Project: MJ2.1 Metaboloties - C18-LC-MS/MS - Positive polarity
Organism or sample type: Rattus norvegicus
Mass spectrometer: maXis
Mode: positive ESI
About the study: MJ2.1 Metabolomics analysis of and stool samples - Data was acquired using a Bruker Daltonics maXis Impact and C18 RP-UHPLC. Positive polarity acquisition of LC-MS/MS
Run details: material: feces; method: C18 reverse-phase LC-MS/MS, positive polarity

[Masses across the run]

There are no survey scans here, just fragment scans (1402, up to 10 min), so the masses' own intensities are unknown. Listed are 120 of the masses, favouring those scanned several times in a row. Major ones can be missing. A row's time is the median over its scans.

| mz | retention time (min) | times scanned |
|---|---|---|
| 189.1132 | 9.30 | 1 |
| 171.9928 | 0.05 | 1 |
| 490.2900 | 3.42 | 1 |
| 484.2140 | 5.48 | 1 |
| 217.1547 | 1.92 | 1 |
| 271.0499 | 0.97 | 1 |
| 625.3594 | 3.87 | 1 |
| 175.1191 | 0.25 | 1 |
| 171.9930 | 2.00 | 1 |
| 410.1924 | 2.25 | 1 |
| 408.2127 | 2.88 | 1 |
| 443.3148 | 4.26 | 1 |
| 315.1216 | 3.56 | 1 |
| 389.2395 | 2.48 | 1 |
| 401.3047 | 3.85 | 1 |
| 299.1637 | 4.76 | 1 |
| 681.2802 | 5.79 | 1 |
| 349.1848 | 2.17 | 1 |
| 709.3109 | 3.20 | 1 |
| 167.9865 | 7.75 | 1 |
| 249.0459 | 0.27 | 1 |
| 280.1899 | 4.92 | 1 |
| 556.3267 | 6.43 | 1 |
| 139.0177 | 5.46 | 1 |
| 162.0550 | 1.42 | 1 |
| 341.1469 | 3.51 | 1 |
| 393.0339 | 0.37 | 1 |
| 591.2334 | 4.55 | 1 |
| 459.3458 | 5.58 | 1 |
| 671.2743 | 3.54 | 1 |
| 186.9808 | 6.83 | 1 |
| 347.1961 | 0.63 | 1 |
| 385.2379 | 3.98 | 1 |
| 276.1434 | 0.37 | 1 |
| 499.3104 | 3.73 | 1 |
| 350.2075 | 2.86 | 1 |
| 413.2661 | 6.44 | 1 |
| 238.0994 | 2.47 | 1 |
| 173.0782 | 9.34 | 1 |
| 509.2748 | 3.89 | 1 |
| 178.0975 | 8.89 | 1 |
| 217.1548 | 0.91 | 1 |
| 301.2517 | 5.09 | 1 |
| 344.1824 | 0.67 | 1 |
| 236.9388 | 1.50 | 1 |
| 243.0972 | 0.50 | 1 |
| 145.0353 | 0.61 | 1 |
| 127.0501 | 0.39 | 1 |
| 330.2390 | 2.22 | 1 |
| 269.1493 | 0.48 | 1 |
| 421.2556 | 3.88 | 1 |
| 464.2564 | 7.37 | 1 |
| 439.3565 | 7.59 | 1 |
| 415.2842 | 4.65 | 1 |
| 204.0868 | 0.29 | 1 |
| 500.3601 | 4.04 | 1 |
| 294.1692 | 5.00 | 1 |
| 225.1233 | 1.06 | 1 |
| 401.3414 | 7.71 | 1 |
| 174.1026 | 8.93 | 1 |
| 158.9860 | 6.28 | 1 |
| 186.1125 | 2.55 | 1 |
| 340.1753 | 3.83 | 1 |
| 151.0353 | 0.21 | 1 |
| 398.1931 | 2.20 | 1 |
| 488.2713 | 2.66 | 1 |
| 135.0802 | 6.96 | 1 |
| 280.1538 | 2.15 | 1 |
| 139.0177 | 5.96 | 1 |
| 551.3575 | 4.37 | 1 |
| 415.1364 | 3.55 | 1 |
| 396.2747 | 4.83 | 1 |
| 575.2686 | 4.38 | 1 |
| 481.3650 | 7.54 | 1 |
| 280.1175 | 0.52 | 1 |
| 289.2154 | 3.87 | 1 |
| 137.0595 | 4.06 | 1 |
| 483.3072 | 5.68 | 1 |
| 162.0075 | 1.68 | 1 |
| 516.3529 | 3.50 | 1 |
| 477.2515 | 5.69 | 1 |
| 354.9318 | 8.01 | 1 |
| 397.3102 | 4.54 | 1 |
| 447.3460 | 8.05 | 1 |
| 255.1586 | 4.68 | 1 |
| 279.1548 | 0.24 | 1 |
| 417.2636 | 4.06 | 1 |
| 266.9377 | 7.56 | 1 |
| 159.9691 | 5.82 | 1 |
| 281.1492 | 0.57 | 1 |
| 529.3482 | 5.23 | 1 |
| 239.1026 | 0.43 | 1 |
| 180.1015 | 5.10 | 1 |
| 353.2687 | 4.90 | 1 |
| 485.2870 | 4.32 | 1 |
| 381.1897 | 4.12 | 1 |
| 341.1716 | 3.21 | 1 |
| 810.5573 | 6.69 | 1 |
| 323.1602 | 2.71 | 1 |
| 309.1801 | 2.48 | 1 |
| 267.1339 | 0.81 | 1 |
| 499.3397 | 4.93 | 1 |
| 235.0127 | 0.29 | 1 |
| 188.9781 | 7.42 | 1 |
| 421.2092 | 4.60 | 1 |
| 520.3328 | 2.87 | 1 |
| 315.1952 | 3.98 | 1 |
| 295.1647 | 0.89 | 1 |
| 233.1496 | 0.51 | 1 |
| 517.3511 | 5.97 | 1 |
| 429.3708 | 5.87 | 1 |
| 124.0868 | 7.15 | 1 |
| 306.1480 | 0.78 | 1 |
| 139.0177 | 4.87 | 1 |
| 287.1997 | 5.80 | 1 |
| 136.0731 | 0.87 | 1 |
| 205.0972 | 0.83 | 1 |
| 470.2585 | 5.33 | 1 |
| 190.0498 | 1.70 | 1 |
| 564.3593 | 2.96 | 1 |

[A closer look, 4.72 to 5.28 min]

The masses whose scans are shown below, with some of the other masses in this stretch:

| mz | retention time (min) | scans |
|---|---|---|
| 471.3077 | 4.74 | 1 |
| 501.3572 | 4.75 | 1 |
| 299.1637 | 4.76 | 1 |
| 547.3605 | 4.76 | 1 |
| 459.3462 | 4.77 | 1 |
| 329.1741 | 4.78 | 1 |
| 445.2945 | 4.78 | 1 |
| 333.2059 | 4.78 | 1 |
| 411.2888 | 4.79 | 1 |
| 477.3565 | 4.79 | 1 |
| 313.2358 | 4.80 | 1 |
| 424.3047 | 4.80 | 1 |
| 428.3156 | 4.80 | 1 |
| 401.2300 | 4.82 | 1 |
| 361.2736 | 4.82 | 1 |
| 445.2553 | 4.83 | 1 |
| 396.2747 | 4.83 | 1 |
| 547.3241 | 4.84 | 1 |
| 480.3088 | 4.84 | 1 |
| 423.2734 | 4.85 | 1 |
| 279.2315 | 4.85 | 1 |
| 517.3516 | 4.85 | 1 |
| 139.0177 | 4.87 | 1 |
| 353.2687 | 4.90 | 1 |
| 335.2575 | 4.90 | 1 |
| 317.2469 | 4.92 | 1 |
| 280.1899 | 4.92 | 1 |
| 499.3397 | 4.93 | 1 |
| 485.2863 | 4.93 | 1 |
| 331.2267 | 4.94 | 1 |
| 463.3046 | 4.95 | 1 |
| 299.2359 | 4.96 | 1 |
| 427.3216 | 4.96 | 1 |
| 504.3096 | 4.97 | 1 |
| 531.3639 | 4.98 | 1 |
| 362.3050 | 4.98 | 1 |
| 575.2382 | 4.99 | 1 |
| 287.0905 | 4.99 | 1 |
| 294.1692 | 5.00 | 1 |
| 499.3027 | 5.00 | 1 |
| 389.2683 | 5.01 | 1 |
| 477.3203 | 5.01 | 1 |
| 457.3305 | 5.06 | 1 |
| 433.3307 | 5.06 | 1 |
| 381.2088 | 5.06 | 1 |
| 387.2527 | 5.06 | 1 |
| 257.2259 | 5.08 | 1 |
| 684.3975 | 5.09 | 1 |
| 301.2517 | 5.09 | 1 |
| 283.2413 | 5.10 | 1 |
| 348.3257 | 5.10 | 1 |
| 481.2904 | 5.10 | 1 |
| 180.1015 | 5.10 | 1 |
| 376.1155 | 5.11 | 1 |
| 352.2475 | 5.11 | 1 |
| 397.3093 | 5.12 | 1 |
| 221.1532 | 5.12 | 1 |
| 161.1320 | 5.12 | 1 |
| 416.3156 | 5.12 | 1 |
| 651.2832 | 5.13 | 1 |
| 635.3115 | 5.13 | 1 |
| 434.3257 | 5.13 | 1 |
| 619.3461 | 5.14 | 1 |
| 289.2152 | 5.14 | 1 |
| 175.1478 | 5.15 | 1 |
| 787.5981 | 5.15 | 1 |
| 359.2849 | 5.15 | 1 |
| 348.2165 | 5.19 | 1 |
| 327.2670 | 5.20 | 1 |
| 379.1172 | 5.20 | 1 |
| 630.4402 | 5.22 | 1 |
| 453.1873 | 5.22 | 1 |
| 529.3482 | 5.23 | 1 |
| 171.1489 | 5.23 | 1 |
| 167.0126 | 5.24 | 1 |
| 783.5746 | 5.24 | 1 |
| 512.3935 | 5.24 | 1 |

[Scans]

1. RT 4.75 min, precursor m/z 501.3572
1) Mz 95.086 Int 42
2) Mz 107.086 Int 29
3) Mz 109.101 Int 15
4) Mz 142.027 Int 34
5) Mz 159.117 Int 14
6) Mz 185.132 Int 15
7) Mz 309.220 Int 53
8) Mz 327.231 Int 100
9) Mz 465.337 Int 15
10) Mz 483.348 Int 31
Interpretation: Composition C31H49O5+; not identified further. Estimated probability 1.00.
Peaks:
  m/z 95.086 C7H11+
  m/z 107.086 C8H11+
  m/z 109.101 C8H13+
  m/z 142.027 C6H6O4+•
  m/z 159.117 C12H15+
  m/z 185.132 C14H17+
  m/z 309.220 C22H29O+
  m/z 327.231 C22H31O2+
  m/z 465.337 C31H45O3+
  m/z 483.348 C31H47O4+

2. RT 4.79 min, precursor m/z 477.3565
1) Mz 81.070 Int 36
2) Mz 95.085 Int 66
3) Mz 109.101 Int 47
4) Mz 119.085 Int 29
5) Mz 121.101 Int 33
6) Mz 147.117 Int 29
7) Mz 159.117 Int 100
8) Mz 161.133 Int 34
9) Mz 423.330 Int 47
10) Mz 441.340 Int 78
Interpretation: Composition C29H49O5+; not identified further. Another ion of the same compound would help confirm this. Estimated probability 0.97.
Peaks:
  m/z 81.070 C6H9+
  m/z 95.085 C7H11+
  m/z 109.101 C8H13+
  m/z 119.085 C9H11+
  m/z 121.101 C9H13+
  m/z 147.117 C11H15+
  m/z 159.117 C12H15+
  m/z 161.133 C12H17+

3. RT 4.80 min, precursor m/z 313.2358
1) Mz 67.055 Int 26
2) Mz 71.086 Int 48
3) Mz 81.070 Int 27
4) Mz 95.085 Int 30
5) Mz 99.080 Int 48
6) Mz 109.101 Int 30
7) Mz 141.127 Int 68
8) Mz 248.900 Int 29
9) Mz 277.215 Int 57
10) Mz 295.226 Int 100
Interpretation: Ion formula probably C18H33O4+. Estimated probability 0.72.
Candidates for C18H32O4 [M+H]+, with the chance of each:
  CCCCCC(=O)CCCC(=O)CCCCCCCC(=O)O (in silico): 0.09
  not listed: 0.91
Peaks:
  m/z 67.055 C5H7+
  m/z 71.086 C5H11+
  m/z 81.070 C6H9+
  m/z 95.085 C7H11+
  m/z 99.080 C6H11O+
  m/z 109.101 C8H13+
  m/z 141.127 C9H17O+
  m/z 277.215 C18H29O2+
  m/z 295.226 C18H31O3+

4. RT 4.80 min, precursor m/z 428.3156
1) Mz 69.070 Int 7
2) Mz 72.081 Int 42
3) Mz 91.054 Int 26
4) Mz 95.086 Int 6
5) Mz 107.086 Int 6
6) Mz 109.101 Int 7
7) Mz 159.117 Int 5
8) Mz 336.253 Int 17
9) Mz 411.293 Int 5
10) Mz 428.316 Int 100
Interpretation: Composition C27H42NO3+; not identified further. Estimated probability 1.00.
Peaks:
  m/z 69.070 C5H9+
  m/z 72.081 C4H10N+
  m/z 91.054 C7H7+
  m/z 95.086 C7H11+
  m/z 107.086 C8H11+
  m/z 109.101 C8H13+
  m/z 159.117 C12H15+
  m/z 336.253 C20H34NO3+
  m/z 428.316 C27H42NO3+ precursor

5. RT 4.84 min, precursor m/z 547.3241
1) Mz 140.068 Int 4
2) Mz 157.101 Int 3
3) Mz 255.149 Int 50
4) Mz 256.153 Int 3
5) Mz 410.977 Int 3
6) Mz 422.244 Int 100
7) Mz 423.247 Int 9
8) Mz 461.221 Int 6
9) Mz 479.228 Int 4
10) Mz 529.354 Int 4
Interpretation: Likely formula C32H42N4O4 ([M+H]+, ion C32H43N4O4+). Estimated probability 0.78. Likely class: Tetrapyrroles and derivatives.
Peaks:
  m/z 255.149 C16H19N2O+
  m/z 422.244 C25H32N3O3+
  m/z 461.221 C26H29N4O4+

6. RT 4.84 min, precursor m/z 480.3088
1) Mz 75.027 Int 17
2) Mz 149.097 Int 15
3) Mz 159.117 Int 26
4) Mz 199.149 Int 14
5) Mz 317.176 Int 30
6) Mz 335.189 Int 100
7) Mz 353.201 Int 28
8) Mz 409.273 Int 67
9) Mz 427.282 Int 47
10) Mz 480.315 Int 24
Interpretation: Small ions: 159.117 C12H15+, 149.097 C10H13O+.

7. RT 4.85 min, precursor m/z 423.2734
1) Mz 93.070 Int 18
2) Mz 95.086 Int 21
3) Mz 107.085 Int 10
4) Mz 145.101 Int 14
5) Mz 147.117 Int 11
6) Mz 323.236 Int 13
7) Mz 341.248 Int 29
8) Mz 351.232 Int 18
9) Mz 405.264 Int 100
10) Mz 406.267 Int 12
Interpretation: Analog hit: 12-Ketolithocholic acid | CC(CCC(=O)O)C1CCC2C3CCC4CC(O)CCC4(C)C3CC(=O)C12C | [M+H]+ | delta +31.9898 | +O2. So [M+H]+ of C24H38O6. The scaffold is a hypothesis.
Peaks:
  m/z 93.070 C7H9+
  m/z 95.086 C7H11+
  m/z 107.085 C8H11+
  m/z 145.101 C11H13+
  m/z 147.117 C11H15+
  m/z 341.248 C23H33O2+
  m/z 351.232 C24H31O2+
  m/z 405.264 C24H37O5+

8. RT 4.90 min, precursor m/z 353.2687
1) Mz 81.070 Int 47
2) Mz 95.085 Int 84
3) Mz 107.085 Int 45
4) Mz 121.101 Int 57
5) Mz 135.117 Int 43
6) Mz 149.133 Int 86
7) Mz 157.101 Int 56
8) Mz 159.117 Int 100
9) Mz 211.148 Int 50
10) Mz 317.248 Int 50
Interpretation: Likely formula C21H36O4 ([M+H]+, ion C21H37O4+). Estimated probability 0.81.
Peaks:
  m/z 81.070 C6H9+
  m/z 95.085 C7H11+
  m/z 107.085 C8H11+
  m/z 121.101 C9H13+
  m/z 135.117 C10H15+
  m/z 149.133 C11H17+
  m/z 157.101 C12H13+
  m/z 159.117 C12H15+
  m/z 317.248 C21H33O2+

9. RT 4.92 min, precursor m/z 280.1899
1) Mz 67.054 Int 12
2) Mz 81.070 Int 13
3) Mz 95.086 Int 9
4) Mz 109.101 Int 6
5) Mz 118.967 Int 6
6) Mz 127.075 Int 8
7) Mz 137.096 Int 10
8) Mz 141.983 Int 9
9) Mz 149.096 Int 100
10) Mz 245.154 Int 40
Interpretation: Likely formula C16H22O3 ([M+NH4]+, ion C16H26NO3+). Estimated probability 0.97.
Candidates for C16H22O3 [M+NH4]+, with the chance of each:
  CC(=CCc1c(O)cc(C)c(C)c1C)CCC(=O)O: 0.09
  Cc1cc(C)c2c(c1C)OC(C)(CCC(=O)O)CC2 (in silico): 0.07
  not listed: 0.84
Peaks:
  m/z 67.054 C5H7+
  m/z 81.070 C6H9+
  m/z 95.086 C7H11+
  m/z 109.101 C8H13+
  m/z 127.075 C7H11O2+
  m/z 137.096 C9H13O+
  m/z 149.096 C10H13O+
  m/z 245.154 C16H21O2+

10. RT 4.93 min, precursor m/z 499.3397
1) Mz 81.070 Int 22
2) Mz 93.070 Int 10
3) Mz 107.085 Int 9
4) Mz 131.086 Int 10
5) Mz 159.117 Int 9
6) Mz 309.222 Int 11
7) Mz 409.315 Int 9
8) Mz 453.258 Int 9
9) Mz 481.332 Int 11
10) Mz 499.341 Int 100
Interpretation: Small ions: 159.117 C12H15+, 131.086 C10H11+, 107.085 C8H11+, 93.070 C7H9+, 81.070 C6H9+.

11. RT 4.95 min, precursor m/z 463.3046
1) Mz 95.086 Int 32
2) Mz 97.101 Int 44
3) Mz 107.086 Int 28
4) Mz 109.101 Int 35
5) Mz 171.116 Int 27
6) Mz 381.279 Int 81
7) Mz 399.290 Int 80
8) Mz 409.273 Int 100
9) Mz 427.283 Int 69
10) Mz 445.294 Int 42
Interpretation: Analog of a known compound (CC(CCC(=O)O)C1CCC2C3C(=O)C(O)C4CC(O)CCC4(C)C3CCC12C); mass difference +56.0262, +C3H4O. Formula C27H42O6, [M+H]+. The scaffold is a hypothesis.
Peaks:
  m/z 95.086 C7H11+
  m/z 107.086 C8H11+
  m/z 109.101 C8H13+
  m/z 171.116 C13H15+
  m/z 381.279 C26H37O2+
  m/z 399.290 C26H39O3+
  m/z 409.273 C27H37O3+
  m/z 427.283 C27H39O4+
  m/z 445.294 C27H41O5+

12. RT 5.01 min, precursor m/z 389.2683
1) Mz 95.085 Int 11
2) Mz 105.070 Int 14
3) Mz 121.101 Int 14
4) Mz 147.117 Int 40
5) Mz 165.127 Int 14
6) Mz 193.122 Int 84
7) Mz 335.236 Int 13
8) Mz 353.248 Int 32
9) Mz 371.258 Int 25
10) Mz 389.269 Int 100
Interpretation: Composition C24H37O4+; not identified further. Estimated probability 1.00.
Peaks:
  m/z 95.085 C7H11+
  m/z 105.070 C8H9+
  m/z 121.101 C9H13+
  m/z 147.117 C11H15+
  m/z 165.127 C11H17O+
  m/z 193.122 C12H17O2+
  m/z 335.236 C24H31O+
  m/z 353.248 C24H33O2+
  m/z 371.258 C24H35O3+
  m/z 389.269 C24H37O4+ precursor

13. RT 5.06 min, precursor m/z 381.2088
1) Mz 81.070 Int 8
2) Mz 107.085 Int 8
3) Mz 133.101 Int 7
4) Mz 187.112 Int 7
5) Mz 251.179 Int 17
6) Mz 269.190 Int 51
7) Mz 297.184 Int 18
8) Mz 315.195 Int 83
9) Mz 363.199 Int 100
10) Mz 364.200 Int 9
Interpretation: Ion formula probably C21H33O4S+. Estimated probability 0.54.
Peaks:
  m/z 81.070 C6H9+
  m/z 107.085 C8H11+
  m/z 133.101 C10H13+
  m/z 187.112 C13H15O+
  m/z 251.179 C19H23+
  m/z 269.190 C19H25O+
  m/z 297.184 C20H25O2+
  m/z 315.195 C20H27O3+
  m/z 363.199 C21H31O3S+

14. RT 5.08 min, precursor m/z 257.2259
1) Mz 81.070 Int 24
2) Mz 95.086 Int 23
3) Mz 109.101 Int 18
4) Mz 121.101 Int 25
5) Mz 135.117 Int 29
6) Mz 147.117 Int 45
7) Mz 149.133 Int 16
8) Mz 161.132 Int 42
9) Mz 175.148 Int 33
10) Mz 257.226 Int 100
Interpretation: Composition C19H29+; not identified further. Estimated probability 1.00. Likely class: Steroids and steroid derivatives.
Candidates, with the chance of each:
  Androstane-3,17-diol, CC12CCC3C(CCC4CC(O)CCC43C)C1CCC2O as [M+H-2H2O]+: 0.17
  CC12CCCC1C1CC=C3CC(O)CCC3(C)C1CC2 as [M+H-H2O]+: 0.09
  CC12CCCC=C1CCC1C2CCC2(C)C(O)CCC12 as [M+H-H2O]+: 0.09
  not listed: 0.65
Peaks:
  m/z 81.070 C6H9+
  m/z 95.086 C7H11+
  m/z 109.101 C8H13+
  m/z 121.101 C9H13+
  m/z 135.117 C10H15+
  m/z 147.117 C11H15+
  m/z 149.133 C11H17+
  m/z 161.132 C12H17+
  m/z 175.148 C13H19+
  m/z 257.226 C19H29+ precursor

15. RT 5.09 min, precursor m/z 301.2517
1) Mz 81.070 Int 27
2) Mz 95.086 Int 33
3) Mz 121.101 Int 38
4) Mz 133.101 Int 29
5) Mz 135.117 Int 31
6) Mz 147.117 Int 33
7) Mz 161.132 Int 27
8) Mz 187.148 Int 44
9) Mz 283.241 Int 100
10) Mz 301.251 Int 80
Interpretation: Composition C21H33O+; not identified further. Estimated probability 1.00.
Peaks:
  m/z 81.070 C6H9+
  m/z 95.086 C7H11+
  m/z 121.101 C9H13+
  m/z 133.101 C10H13+
  m/z 135.117 C10H15+
  m/z 147.117 C11H15+
  m/z 161.132 C12H17+
  m/z 187.148 C14H19+
  m/z 283.241 C21H31+
  m/z 301.251 C21H33O+ precursor

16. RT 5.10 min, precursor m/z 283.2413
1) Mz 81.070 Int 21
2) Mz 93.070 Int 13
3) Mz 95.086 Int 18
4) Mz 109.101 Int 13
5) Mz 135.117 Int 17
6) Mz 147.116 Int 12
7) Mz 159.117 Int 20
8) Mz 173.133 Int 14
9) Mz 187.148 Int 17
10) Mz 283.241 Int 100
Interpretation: Composition C21H31+; not identified further. Estimated probability 0.95.
Candidates for C21H34O2 [M+H-2H2O]+, with the chance of each:
  C=CC1CCC2C3C(O)CC4CC(O)CCC4(C)C3CCC12C: 0.15
  C=CC1CCC2C3CCC4CC(O)CCC4(C)C3CC(O)C12C: 0.09
  not listed: 0.76
Peaks:
  m/z 81.070 C6H9+
  m/z 93.070 C7H9+
  m/z 95.086 C7H11+
  m/z 109.101 C8H13+
  m/z 135.117 C10H15+
  m/z 147.116 C11H15+
  m/z 159.117 C12H15+
  m/z 173.133 C13H17+
  m/z 187.148 C14H19+
  m/z 283.241 C21H31+ precursor

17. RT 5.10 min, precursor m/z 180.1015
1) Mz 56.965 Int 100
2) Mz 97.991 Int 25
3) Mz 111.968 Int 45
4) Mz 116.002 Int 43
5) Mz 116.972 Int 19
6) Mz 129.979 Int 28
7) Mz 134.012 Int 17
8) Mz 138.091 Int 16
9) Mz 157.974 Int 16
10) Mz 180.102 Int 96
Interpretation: Composition C10H14NO2+; not identified further. A better scan would help confirm this. Some main peaks are unassigned, so the spectrum may be mixed.

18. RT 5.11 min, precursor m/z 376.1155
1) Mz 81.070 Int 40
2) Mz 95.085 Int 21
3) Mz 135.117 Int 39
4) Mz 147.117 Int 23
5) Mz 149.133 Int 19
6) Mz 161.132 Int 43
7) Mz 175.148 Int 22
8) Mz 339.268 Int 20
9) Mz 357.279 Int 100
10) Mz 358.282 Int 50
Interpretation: Ion formula probably C20H19NNaO5+. Another ion of the same compound would help confirm this.

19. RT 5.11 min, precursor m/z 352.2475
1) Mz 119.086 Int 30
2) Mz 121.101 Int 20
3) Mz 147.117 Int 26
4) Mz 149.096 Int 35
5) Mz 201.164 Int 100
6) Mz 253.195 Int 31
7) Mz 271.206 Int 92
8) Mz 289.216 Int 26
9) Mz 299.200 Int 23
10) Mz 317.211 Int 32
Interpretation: Likely formula C20H30O4 ([M+NH4]+, ion C20H34NO4+). Estimated probability 0.96.
Candidates for C20H30O4 [M+NH4]+, with the chance of each:
  CC12CCC3(C1)C(=O)CC1C(C)(C(=O)O)CCCC1(C)C3C(O)C2: 0.06
  CC12CCOC1C1C(=O)CC3C(C)(C(=O)O)CCCC3(C)C1CC2: 0.05
  not listed: 0.89
Peaks:
  m/z 119.086 C9H11+
  m/z 121.101 C9H13+
  m/z 147.117 C11H15+
  m/z 149.096 C10H13O+
  m/z 201.164 C15H21+
  m/z 253.195 C19H25+
  m/z 271.206 C19H27O+
  m/z 289.216 C19H29O2+
  m/z 299.200 C20H27O2+
  m/z 317.211 C20H29O3+

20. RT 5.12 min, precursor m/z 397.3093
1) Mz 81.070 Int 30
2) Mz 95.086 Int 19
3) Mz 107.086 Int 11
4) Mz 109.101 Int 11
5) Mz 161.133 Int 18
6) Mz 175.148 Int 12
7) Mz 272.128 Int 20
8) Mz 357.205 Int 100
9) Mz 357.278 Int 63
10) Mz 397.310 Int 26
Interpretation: Composition C27H41O2+; not identified further. Estimated probability 0.99.
Peaks:
  m/z 81.070 C6H9+
  m/z 95.086 C7H11+
  m/z 107.086 C8H11+
  m/z 109.101 C8H13+
  m/z 161.133 C12H17+
  m/z 175.148 C13H19+
  m/z 357.278 C24H37O2+
  m/z 397.310 C27H41O2+ precursor

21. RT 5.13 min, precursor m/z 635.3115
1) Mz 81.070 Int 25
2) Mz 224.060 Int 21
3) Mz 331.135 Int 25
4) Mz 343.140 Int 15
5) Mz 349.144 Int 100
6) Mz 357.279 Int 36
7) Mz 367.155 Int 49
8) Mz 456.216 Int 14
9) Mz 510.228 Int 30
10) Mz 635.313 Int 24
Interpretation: Small ions: 81.070 C6H9+.

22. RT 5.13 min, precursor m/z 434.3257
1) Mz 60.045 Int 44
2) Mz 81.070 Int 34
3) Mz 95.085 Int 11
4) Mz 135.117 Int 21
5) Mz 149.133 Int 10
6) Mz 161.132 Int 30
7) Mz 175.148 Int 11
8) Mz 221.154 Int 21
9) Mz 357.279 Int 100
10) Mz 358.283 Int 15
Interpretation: Ion formula probably C26H44NO4+. Estimated probability 0.53.
Candidates, with the chance of each:
  CC(=O)OC1CCC2(C)C(=CCC3C2CCC2(C)C(C(C)CCC(=O)O)CCC32)C1 as [M+NH4]+: 0.10
  CC(=O)NC1CC2CC(O)CCC2(C)C2CCC3(C)C(C(C)CCC(=O)O)CCC3C12 as [M+H]+: 0.04
  not listed: 0.86
Peaks:
  m/z 60.045 C2H6NO+
  m/z 81.070 C6H9+
  m/z 95.085 C7H11+
  m/z 135.117 C10H15+
  m/z 149.133 C11H17+
  m/z 161.132 C12H17+
  m/z 175.148 C13H19+
  m/z 221.154 C14H21O2+
  m/z 357.279 C24H37O2+

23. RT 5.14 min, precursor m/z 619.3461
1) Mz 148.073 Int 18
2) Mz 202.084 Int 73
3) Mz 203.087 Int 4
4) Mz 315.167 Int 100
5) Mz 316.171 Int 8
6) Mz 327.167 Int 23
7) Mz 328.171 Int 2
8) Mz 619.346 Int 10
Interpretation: [M+Na]+ of C33H48N4O6, probably Stercobilinogen, CCC1C(=O)NC(Cc2[nH]c(Cc3[nH]c(CC4NC(=O)C(C)C4CC)c(C)c3CCC(=O)O)c(CCC(=O)O)c2C)C1C. Estimated probability 0.77.
Candidates for C33H48N4O6 [M+Na]+, with the chance of each:
  Stercobilinogen, CCC1C(=O)NC(Cc2[nH]c(Cc3[nH]c(CC4NC(=O)C(C)C4CC)c(C)c3CCC(=O)O)c(CCC(=O)O)c2C)C1C: 0.77
  not listed: 0.23
Peaks:
  m/z 148.073 C7H11NNaO+
  m/z 202.084 C10H13NNaO2+
  m/z 619.346 C33H48N4NaO6+ precursor

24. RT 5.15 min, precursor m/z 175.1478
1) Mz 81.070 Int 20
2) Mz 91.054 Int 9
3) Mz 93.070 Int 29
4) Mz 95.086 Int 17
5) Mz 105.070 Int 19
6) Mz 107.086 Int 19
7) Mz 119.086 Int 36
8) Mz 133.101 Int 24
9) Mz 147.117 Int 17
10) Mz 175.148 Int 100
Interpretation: Composition C13H19+; not identified further. Estimated probability 1.00.
Peaks:
  m/z 81.070 C6H9+
  m/z 91.054 C7H7+
  m/z 93.070 C7H9+
  m/z 95.086 C7H11+
  m/z 105.070 C8H9+
  m/z 107.086 C8H11+
  m/z 119.086 C9H11+
  m/z 133.101 C10H13+
  m/z 147.117 C11H15+
  m/z 175.148 C13H19+ precursor

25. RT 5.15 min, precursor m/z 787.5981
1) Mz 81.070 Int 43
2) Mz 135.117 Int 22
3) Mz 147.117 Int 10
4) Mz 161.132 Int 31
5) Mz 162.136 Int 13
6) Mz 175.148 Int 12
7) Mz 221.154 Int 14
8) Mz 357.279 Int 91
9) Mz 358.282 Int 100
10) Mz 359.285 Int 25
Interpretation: Composition C48H81O8+; not identified further. The selected precursor is its M+2 isotope peak. Estimated probability 0.94.

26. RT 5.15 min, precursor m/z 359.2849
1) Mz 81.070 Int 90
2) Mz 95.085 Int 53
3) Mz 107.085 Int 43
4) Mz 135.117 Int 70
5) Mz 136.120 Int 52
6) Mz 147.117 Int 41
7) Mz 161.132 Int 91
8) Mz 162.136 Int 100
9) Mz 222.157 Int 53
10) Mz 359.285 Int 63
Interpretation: Small ions: 147.117 C11H15+, 135.117 C10H15+, 107.085 C8H11+, 95.085 C7H11+, 81.070 C6H9+.

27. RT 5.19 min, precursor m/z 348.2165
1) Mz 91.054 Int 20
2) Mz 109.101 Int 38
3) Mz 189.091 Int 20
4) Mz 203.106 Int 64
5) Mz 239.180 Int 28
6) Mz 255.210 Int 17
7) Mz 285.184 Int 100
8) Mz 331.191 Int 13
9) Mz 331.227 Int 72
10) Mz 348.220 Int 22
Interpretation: Likely formula C20H26O4 ([M+NH4]+, ion C20H30NO4+). Estimated probability 0.97. Likely class: Prenol lipids.
Candidates for C20H26O4 [M+NH4]+, with the chance of each:
  CC(C(=O)O)c1ccc2c(c1)CCC1C(C)(C(=O)O)CCCC21C: 0.33
  15-Hydroxy-7-oxodehydroabietic acid, CC(C)(O)c1ccc2c(c1)C(=O)CC1C(C)(C(=O)O)CCCC21C: 0.04
  not listed: 0.63
Peaks:
  m/z 91.054 C7H7+
  m/z 109.101 C8H13+
  m/z 189.091 C12H13O2+
  m/z 203.106 C13H15O2+
  m/z 239.180 C18H23+
  m/z 255.210 C19H27+
  m/z 285.184 C19H25O2+
  m/z 331.191 C20H27O4+
  m/z 348.220 C20H30NO4+ precursor

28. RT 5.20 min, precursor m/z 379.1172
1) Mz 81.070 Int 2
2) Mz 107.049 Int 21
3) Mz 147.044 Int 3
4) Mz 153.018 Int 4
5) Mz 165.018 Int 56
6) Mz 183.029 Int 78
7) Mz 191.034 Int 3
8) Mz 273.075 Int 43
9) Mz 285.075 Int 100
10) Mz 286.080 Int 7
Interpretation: Likely formula C22H18O6 ([M+H]+, ion C22H19O6+). Estimated probability 1.00. Likely class: Diarylheptanoids.
Candidates for C22H18O6 [M+H]+, with the chance of each:
  Phelligrin A, O=C1CC(c2ccc(O)cc2)Oc2cc(O)c(Cc3ccccc3O)c(O)c21: 0.13
  O=C1CC(c2ccc(O)cc2)Oc2c(Cc3ccccc3O)c(O)cc(O)c21 (in silico): 0.04
  not listed: 0.83
Peaks:
  m/z 107.049 C7H7O+
  m/z 165.018 C8H5O4+
  m/z 183.029 C8H7O5+
  m/z 273.075 C15H13O5+
  m/z 285.075 C16H13O5+

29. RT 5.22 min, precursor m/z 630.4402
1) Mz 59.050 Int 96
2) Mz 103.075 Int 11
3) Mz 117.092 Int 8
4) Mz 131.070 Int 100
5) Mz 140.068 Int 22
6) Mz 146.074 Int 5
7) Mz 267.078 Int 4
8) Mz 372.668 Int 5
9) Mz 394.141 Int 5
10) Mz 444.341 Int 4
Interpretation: Likely formula C30H60O12 ([M+NH4]+, ion C30H64NO12+). Estimated probability 0.94.
Candidates for C30H60O12 [M+NH4]+, with the chance of each:
  CC(O)COC(C)COC(C)COC(C)COC(C)COC(C)COC(C)COC(C)COC(C)COC(C)C(=O)O (in silico): 0.11
  CC(O)COC(C)COC(C)COC(C)COC(C)COC(C)COC(C)COC(C)COC(C)COCCC(=O)O: 0.04
  not listed: 0.85
Peaks:
  m/z 59.050 C3H7O+
  m/z 103.075 C5H11O2+
  m/z 117.092 C6H13O2+
  m/z 131.070 C6H11O3+

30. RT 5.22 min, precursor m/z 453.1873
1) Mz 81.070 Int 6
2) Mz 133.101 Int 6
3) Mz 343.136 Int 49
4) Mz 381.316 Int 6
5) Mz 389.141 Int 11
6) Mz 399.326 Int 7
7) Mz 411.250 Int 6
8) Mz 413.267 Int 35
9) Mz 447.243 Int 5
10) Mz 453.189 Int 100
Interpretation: Small ions: 133.101 C10H13+, 81.070 C6H9+.

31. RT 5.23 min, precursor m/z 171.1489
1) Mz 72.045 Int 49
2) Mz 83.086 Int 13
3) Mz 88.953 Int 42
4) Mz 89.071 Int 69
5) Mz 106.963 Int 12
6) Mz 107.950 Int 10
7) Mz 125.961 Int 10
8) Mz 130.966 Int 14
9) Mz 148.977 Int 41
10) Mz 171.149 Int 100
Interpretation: Composition C9H19N2O+; not identified further.

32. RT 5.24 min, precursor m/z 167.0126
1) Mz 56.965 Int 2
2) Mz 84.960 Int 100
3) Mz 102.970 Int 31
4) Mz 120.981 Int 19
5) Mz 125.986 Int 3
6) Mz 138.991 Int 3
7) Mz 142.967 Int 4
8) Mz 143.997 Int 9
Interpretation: Likely inorganic or metal-containing ion. Estimated probability 0.80.

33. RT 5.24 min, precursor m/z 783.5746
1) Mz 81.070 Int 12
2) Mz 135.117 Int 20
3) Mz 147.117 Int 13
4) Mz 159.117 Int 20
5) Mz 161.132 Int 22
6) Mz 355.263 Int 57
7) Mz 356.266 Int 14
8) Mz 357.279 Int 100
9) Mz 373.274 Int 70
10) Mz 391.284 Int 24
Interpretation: Ion formula probably C48H79O8+. Estimated probability 0.59.
Candidates for C48H78O8 [M+H]+, with the chance of each:
  CC(CCC(=O)OC1CCC2(C)C(C1)CC(O)C1C2CC(O)C2(C)C(C(C)CCC(=O)O)CCC12)C1CCC2C3CCC4CC(O)CCC4(C)C3CC(O)C12C: 0.29
  CC(CCC(=O)O)C1CCC2C3C(O)CC4CC(OC(=O)CCC(C)C5CCC6C7C(O)CC8CC(O)CCC8(C)C7CC(O)C56C)CCC4(C)C3CCC12C: 0.14
  CC(CCC(=O)OC1CCC2(C)C(C1)CC(O)C1C2CC(O)C2(C)C(C(C)CCC(=O)O)CCC12)C1CCC2C3C(O)CC4CC(O)CCC4(C)C3CCC12C: 0.04
  not listed: 0.53
Peaks:
  m/z 81.070 C6H9+
  m/z 135.117 C10H15+
  m/z 147.117 C11H15+
  m/z 159.117 C12H15+
  m/z 161.132 C12H17+
  m/z 355.263 C24H35O2+
  m/z 357.279 C24H37O2+
  m/z 373.274 C24H37O3+
  m/z 391.284 C24H39O4+

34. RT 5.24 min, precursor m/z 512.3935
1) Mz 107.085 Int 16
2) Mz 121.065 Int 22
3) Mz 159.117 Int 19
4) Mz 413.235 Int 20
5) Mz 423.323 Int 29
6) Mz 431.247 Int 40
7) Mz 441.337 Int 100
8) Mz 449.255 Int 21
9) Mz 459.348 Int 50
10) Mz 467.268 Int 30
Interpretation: Likely formula C29H50O6 ([M+NH4]+, ion C29H54NO6+). Estimated probability 0.98. Likely class: Steroids and steroid derivatives.
Peaks:
  m/z 107.085 C8H11+
  m/z 121.065 C8H9O+
  m/z 159.117 C12H15+
  m/z 441.337 C29H45O3+
  m/z 459.348 C29H47O4+

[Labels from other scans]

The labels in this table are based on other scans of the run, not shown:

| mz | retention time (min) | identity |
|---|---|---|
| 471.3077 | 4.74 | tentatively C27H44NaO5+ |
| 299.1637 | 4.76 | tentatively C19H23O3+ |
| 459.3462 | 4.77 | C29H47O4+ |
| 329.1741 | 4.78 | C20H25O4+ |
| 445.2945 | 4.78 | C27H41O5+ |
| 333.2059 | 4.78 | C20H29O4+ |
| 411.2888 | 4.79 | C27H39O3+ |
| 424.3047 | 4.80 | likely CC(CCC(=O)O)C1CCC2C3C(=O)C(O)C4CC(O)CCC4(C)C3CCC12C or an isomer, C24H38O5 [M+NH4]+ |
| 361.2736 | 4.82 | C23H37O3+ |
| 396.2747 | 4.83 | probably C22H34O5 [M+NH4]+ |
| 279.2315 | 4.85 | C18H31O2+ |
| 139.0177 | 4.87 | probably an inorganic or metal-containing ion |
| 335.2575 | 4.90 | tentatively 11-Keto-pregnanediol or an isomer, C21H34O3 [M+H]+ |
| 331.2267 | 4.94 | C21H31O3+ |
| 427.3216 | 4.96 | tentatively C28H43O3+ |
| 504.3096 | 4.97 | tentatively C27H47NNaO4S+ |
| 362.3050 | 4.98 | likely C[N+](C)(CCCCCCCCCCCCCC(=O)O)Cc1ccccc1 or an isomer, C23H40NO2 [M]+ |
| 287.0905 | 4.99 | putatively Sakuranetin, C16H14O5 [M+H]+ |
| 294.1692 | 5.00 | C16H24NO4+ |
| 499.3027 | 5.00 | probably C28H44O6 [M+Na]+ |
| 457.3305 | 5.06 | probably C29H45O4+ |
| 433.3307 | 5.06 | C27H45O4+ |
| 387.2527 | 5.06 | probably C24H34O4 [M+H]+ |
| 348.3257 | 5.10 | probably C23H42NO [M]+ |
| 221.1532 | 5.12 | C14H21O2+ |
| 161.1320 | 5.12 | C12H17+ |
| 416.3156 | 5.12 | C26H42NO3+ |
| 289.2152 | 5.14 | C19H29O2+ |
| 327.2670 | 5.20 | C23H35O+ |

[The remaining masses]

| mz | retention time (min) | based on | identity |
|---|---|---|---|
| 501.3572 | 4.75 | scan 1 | C31H49O5+ |
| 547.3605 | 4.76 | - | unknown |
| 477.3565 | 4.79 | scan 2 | probably C29H49O5+ |
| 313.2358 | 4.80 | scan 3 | tentatively C18H33O4+ |
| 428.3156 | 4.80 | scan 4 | C27H42NO3+ |
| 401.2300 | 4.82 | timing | probably [M+Na]+ of the molecule that gives 396.2747 (C22H34O5) |
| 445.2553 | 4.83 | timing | probably [M+Na]+ of the molecule that gives 423.2734 (C24H38O6) |
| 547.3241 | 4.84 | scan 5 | probably C32H42N4O4 [M+H]+ |
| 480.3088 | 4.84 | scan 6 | unknown |
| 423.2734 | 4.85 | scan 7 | probably C24H38O6 [M+H]+ |
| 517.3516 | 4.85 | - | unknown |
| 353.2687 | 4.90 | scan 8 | probably C21H36O4 [M+H]+ |
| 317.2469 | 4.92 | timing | probably [M+H-H2O]+ of the molecule that gives 335.2575 (tentatively 11-Keto-pregnanediol or an isomer) |
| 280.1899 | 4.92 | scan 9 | probably C16H22O3 [M+NH4]+ |
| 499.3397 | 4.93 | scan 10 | unknown |
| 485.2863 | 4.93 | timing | probably [M+Na]+ of the molecule that gives 463.3046 (C27H42O6) |
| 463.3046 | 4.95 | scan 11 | probably C27H42O6 [M+H]+ |
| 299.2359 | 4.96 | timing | probably [M+H-2H2O]+ of the molecule that gives 335.2575 (tentatively 11-Keto-pregnanediol or an isomer) |
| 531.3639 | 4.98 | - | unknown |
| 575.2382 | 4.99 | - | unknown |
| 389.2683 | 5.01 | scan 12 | C24H37O4+ |
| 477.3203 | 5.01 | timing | probably [M+H]+ of the molecule that gives 499.3027 (C28H44O6) |
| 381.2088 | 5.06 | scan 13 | tentatively C21H33O4S+ |
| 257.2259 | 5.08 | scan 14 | C19H29+ |
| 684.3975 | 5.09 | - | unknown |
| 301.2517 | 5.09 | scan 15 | C21H33O+ |
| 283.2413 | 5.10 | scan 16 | C21H31+ |
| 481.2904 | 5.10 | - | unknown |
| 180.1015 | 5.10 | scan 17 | probably C10H14NO2+ (the spectrum may be mixed) |
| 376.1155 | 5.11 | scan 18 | tentatively C20H19NNaO5+ |
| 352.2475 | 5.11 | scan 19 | probably C20H30O4 [M+NH4]+ |
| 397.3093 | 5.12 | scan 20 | C27H41O2+ |
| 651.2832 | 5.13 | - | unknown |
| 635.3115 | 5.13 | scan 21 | unknown |
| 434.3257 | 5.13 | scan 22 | tentatively C26H44NO4+ |
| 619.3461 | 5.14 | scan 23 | likely Stercobilinogen, C33H48N4O6 [M+Na]+ |
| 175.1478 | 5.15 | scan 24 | C13H19+ |
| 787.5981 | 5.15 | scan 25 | perhaps an isotope peak of C48H81O8+ |
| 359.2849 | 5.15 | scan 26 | unknown |
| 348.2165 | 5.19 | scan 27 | probably C20H26O4 [M+NH4]+ |
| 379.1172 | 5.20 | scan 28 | probably C22H18O6 [M+H]+ |
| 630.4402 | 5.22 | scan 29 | probably C30H60O12 [M+NH4]+ |
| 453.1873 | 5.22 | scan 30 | unknown |
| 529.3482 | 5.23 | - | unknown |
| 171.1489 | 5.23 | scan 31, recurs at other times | probably C9H19N2O+ (perhaps background, or a peak's tail) |
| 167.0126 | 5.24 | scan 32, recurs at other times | probably an inorganic or metal-containing ion (perhaps background, or a peak's tail) |
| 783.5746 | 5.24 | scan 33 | tentatively C48H79O8+ |
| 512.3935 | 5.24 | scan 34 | probably C29H50O6 [M+NH4]+ |

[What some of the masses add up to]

- At 4.83 min, 2 masses probably come from one molecule, C22H34O5: 396.2747 [M+NH4]+ and 401.2300 [M+Na]+.
- At 4.85 min, 2 masses probably come from one molecule, C24H38O6: 423.2734 [M+H]+ and 445.2553 [M+Na]+.
- At 4.90 min, 3 masses probably come from one molecule, tentatively 11-Keto-pregnanediol or an isomer (C21H34O3): 335.2575 [M+H]+, 317.2469 [M+H-H2O]+ and 299.2359 [M+H-2H2O]+.
- At 4.95 min, 2 masses probably come from one molecule, C27H42O6: 463.3046 [M+H]+ and 485.2863 [M+Na]+.
- At 5.00 min, 2 masses probably come from one molecule, C28H44O6: 499.3027 [M+Na]+ and 477.3203 [M+H]+.